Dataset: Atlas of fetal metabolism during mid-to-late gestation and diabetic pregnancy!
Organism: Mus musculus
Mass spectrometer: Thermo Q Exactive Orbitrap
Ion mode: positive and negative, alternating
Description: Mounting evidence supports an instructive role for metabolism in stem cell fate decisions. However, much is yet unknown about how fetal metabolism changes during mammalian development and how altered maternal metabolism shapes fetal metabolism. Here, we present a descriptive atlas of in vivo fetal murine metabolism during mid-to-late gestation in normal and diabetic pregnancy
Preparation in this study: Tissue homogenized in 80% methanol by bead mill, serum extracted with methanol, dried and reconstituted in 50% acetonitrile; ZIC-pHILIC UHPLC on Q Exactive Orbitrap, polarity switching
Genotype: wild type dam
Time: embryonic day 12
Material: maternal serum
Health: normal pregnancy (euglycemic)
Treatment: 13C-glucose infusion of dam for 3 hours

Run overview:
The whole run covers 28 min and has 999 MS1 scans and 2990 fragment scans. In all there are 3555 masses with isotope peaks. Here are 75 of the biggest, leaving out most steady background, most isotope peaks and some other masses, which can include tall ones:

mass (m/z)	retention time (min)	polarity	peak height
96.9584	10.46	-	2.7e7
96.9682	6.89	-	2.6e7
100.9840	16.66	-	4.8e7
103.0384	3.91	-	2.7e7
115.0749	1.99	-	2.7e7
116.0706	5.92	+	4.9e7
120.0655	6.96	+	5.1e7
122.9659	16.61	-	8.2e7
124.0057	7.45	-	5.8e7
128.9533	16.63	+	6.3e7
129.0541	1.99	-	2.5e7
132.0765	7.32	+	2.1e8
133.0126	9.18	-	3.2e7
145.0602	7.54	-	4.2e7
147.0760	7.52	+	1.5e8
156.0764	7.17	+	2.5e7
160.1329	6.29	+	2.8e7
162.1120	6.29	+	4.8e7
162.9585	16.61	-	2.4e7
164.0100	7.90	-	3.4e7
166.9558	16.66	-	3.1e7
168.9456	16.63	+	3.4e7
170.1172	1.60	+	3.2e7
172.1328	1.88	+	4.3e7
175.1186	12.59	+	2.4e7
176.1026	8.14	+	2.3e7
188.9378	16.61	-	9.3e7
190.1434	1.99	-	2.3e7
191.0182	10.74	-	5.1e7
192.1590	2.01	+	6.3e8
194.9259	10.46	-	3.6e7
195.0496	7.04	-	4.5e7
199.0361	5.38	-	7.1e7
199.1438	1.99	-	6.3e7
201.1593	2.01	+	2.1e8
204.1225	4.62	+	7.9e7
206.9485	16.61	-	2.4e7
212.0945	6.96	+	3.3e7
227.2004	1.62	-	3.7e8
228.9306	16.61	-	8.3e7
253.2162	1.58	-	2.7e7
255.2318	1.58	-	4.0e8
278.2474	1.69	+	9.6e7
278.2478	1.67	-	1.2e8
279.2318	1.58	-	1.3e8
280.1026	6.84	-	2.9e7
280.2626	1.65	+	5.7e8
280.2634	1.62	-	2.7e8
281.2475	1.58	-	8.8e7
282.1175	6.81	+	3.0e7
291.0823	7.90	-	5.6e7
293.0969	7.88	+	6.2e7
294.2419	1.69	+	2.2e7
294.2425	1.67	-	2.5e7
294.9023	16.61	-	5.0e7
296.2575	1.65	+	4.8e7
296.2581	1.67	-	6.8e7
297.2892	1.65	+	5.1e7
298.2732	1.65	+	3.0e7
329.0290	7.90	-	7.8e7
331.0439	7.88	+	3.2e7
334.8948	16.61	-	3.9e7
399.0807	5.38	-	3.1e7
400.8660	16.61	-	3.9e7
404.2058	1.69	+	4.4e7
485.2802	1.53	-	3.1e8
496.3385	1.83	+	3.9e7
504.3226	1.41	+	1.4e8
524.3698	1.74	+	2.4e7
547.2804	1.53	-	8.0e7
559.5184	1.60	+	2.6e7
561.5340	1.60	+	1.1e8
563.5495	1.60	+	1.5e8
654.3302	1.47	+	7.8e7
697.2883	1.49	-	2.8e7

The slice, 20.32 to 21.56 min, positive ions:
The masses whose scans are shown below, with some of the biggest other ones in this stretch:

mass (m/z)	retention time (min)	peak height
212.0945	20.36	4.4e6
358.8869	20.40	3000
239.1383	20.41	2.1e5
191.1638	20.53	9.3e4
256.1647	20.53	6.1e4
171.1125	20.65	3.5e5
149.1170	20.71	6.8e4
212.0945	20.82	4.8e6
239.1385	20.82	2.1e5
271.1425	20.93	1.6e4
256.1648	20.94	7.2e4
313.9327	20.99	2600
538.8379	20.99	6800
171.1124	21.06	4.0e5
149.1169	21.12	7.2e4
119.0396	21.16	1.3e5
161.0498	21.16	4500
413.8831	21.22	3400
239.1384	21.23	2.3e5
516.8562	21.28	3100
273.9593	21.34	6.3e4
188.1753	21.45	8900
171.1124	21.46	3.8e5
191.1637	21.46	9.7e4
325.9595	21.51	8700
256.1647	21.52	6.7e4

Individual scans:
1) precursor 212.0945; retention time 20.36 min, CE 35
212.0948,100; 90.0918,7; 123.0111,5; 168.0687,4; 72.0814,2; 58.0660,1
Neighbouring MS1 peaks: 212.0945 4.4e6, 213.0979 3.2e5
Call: Fragments: 123.0111 C3H7O3S+, 90.0918 C4H12NO+. The ion is C7H18NO4S+. Estimated probability 1.00. Likely class: Organic sulfonic acids and derivatives.

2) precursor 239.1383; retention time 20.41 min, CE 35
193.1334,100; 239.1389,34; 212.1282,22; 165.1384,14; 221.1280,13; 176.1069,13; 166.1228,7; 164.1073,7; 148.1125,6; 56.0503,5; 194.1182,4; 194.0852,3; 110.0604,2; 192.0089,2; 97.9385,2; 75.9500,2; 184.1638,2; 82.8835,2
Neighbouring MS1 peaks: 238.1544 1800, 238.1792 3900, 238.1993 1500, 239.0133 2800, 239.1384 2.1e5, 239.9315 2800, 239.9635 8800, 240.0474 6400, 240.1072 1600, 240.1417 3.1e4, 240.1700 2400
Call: Peaks explained: 212.1282 C11H18NO3+, 193.1334 C11H17N2O+. The ion is C12H19N2O3+. Estimated probability 0.98. Likely class: Carboxylic acids and derivatives.
Structure candidates for C12H18N2O3 [M+H]+, most likely first: O=C(O)C1C2CNCC(C2)C2CCCC(=O)N21, p=0.04; 2-amino-6-(2-formyl-5-methylpyrrol-1-yl)hexanoic acid, Cc1ccc(C=O)n1CCCCC(N)C(=O)O (in silico), p=0.04; O=C(O)C1CC2(CN1)CC1(CCCC1)NC2=O, p=0.03; other, p=0.89

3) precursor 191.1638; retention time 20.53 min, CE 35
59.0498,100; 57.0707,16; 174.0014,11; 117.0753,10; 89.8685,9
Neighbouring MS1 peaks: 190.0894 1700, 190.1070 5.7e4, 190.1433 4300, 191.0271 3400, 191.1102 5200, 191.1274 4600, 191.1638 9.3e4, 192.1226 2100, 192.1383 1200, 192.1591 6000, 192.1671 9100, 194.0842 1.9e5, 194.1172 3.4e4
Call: Assigned product ions: 59.0498 C3H7O+, 57.0707 C4H9+. Likely formula C10H22O3 ([M+H]+, ion C10H23O3+). Estimated probability 0.98. Likely class: Organooxygen compounds.

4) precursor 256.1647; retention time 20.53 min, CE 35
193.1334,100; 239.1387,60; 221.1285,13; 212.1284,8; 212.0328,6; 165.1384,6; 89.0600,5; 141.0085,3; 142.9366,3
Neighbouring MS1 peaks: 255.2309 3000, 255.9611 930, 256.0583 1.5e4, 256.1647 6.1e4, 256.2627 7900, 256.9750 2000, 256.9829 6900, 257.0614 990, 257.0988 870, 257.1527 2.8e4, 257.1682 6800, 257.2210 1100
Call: Fragments: 239.1387 C12H19N2O3+, 221.1285 C12H17N2O2+, 193.1334 C11H17N2O+. Likely formula C12H18N2O3 ([M+NH4]+, ion C12H22N3O3+). Estimated probability 0.94.

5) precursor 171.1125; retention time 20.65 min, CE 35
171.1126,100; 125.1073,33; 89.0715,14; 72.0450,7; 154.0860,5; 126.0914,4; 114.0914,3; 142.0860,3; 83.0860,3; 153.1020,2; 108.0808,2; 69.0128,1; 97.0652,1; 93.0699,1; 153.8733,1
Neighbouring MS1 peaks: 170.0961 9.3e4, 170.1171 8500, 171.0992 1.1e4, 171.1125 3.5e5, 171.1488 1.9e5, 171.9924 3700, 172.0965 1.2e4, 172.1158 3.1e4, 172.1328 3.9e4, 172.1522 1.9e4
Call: The ion is C8H15N2O2+. Estimated probability 0.99.
Structure candidates for C8H14N2O2 [M+H]+, most likely first: 1,5-diazecane-2,6-dione, O=C1CCCCNC(=O)CCN1, p=0.10; other, p=0.90

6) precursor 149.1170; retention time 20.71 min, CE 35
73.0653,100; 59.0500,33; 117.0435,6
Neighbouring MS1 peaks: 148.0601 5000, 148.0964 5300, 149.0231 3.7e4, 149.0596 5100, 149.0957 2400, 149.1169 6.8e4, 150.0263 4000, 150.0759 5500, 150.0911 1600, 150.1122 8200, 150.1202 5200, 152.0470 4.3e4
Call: Fragments: 73.0653 C4H9O+, 59.0500 C3H7O+. The ion is C7H17O3+. Estimated probability 0.98. Likely class: Organooxygen compounds.

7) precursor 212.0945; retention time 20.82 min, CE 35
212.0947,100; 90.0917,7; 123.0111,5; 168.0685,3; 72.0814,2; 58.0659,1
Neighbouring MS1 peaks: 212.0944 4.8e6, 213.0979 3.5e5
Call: Fragment formulas: 168.0685 C5H14NO3S+, 123.0111 C3H7O3S+, 90.0917 C4H12NO+, 72.0814 C4H10N+, 58.0659 C3H8N+. The ion is C7H18NO4S+. Estimated probability 1.00. Likely class: Organic sulfonic acids and derivatives.

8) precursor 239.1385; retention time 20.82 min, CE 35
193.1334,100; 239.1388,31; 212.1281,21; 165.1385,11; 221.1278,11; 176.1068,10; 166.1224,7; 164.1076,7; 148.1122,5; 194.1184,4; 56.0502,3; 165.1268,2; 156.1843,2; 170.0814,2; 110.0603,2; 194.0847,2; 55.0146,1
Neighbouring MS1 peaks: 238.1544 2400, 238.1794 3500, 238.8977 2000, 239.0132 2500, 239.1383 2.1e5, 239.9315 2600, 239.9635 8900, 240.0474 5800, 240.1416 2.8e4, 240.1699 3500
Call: Assigned product ions: 221.1278 C12H17N2O2+, 212.1281 C11H18NO3+, 193.1334 C11H17N2O+, 165.1385 C10H17N2+. The ion is C12H19N2O3+. Estimated probability 0.98. Likely class: Carboxylic acids and derivatives.
Structure candidates for C12H18N2O3 [M+H]+, most likely first: O=C(O)C1C2CNCC(C2)C2CCCC(=O)N21, p=0.04; 2-amino-6-(2-formyl-5-methylpyrrol-1-yl)hexanoic acid, Cc1ccc(C=O)n1CCCCC(N)C(=O)O (in silico), p=0.04; O=C(O)C1CC2(CN1)CC1(CCCC1)NC2=O, p=0.03; other, p=0.89

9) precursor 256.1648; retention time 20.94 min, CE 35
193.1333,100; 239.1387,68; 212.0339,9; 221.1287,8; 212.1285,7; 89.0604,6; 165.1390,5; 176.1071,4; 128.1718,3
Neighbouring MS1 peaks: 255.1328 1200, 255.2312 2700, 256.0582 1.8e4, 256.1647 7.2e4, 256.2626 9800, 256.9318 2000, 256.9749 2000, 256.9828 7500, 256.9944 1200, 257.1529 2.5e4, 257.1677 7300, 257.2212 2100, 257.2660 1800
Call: Fragments: 239.1387 C12H19N2O3+, 221.1287 C12H17N2O2+, 212.1285 C11H18NO3+, 193.1333 C11H17N2O+, 165.1390 C10H17N2+. Likely formula C12H18N2O3 ([M+NH4]+, ion C12H22N3O3+). Estimated probability 0.94.

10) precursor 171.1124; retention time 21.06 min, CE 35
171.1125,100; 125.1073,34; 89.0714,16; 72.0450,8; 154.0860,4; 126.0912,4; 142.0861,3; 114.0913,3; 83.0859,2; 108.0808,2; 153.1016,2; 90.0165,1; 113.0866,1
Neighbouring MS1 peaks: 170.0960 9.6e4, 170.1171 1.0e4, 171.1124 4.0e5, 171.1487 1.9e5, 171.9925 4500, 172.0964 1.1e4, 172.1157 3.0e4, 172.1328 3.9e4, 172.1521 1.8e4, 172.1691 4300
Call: Assigned ions: 154.0860 C8H12NO2+, 142.0861 C7H12NO2+, 126.0912 C7H12NO+, 125.1073 C7H13N2+, 89.0714 C3H9N2O+, 72.0450 C3H6NO+. The ion is C8H15N2O2+. Estimated probability 0.99.
Structure candidates for C8H14N2O2 [M+H]+, most likely first: 1,5-diazecane-2,6-dione, O=C1CCCCNC(=O)CCN1, p=0.10; other, p=0.90

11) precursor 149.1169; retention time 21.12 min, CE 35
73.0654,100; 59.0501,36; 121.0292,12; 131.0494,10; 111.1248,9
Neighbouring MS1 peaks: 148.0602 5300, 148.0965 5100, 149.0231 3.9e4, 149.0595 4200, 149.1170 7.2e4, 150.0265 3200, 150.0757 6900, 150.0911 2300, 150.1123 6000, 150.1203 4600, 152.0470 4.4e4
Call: Peaks explained: 73.0654 C4H9O+, 59.0501 C3H7O+. Likely formula C7H16O3 ([M+H]+, ion C7H17O3+). Estimated probability 0.98. Likely class: Organooxygen compounds.
Structure candidates for C7H16O3 [M+H]+, most likely first: 1-(1-methoxypropan-2-yloxy)propan-2-ol, COCC(C)OCC(C)O, p=0.21; 2-(2-methoxypropoxy)propan-1-ol, COC(C)COC(C)CO, p=0.03; other, p=0.76

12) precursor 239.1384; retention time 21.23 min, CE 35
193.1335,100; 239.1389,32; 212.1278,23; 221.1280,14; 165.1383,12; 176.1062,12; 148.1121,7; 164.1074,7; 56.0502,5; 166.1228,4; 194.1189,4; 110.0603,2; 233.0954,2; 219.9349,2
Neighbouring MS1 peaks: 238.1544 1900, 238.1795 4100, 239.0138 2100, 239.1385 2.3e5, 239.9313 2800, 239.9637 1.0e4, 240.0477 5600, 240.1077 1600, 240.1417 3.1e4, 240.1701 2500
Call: Fragments: 212.1278 C11H18NO3+, 193.1335 C11H17N2O+. The ion is C12H19N2O3+. Estimated probability 0.98. Likely class: Carboxylic acids and derivatives.
Structure candidates for C12H18N2O3 [M+H]+, most likely first: O=C(O)C1C2CNCC(C2)C2CCCC(=O)N21, p=0.04; 2-amino-6-(2-formyl-5-methylpyrrol-1-yl)hexanoic acid, Cc1ccc(C=O)n1CCCCC(N)C(=O)O (in silico), p=0.04; O=C(O)C1CC2(CN1)CC1(CCCC1)NC2=O, p=0.03; other, p=0.89

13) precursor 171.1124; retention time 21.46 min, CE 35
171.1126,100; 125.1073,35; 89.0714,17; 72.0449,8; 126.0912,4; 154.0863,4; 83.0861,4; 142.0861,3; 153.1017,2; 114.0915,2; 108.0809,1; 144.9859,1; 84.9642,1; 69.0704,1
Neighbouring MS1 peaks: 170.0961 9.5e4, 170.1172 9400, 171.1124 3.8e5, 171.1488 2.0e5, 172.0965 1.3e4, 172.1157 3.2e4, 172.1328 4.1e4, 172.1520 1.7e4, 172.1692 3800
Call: Assigned ions: 126.0912 C7H12NO+, 125.1073 C7H13N2+, 89.0714 C3H9N2O+, 72.0449 C3H6NO+. The ion is C8H15N2O2+. Estimated probability 0.99.
Structure candidates for C8H14N2O2 [M+H]+, most likely first: 1,5-diazecane-2,6-dione, O=C1CCCCNC(=O)CCN1, p=0.10; other, p=0.90

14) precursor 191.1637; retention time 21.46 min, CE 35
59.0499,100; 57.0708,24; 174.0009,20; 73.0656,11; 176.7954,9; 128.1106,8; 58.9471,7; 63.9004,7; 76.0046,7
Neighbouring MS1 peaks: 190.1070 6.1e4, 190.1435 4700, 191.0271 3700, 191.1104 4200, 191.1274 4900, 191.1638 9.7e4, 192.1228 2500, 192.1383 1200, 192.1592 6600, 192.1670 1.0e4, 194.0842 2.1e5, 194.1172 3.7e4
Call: Fragments: 73.0656 C4H9O+, 59.0499 C3H7O+, 57.0708 C4H9+. Likely formula C10H22O3 ([M+H]+, ion C10H23O3+). Estimated probability 0.90.

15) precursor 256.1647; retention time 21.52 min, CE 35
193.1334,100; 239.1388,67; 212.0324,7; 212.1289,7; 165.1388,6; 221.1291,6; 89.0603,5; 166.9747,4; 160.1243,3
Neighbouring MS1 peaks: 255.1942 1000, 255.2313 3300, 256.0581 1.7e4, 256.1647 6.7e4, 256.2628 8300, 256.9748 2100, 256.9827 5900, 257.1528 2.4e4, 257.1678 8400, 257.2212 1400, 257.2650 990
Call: Fragments: 239.1388 C12H19N2O3+, 212.1289 C11H18NO3+, 193.1334 C11H17N2O+. Likely formula C12H18N2O3 ([M+NH4]+, ion C12H22N3O3+). Estimated probability 0.94.

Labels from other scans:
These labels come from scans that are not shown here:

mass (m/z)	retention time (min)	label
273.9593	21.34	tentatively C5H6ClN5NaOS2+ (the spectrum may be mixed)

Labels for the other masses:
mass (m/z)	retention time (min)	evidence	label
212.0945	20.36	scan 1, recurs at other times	C7H18NO4S+ (perhaps background, or a peak's tail)
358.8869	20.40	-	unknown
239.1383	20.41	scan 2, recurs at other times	C12H19N2O3+ (perhaps background, or a peak's tail)
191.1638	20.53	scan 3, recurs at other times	probably C10H22O3 [M+H]+ (perhaps background, or a peak's tail)
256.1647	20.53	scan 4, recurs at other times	probably C12H18N2O3 [M+NH4]+ (perhaps background, or a peak's tail)
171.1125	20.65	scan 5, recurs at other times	C8H15N2O2+ (perhaps background, or a peak's tail)
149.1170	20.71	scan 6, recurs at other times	C7H17O3+ (perhaps background, or a peak's tail)
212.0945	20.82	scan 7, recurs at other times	C7H18NO4S+ (perhaps background, or a peak's tail)
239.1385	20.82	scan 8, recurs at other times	C12H19N2O3+ (perhaps background, or a peak's tail)
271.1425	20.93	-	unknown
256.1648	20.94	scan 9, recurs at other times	probably C12H18N2O3 [M+NH4]+ (perhaps background, or a peak's tail)
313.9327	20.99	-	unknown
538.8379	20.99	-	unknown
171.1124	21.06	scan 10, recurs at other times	C8H15N2O2+ (perhaps background, or a peak's tail)
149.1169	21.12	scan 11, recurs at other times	probably C7H16O3 [M+H]+ (perhaps background, or a peak's tail)
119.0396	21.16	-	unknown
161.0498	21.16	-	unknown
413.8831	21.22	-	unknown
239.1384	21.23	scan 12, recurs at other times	C12H19N2O3+ (perhaps background, or a peak's tail)
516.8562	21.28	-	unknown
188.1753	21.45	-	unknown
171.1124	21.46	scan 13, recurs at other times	C8H15N2O2+ (perhaps background, or a peak's tail)
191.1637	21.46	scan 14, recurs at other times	probably C10H22O3 [M+H]+ (perhaps background, or a peak's tail)
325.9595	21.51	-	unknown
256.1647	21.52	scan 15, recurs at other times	probably C12H18N2O3 [M+NH4]+ (perhaps background, or a peak's tail)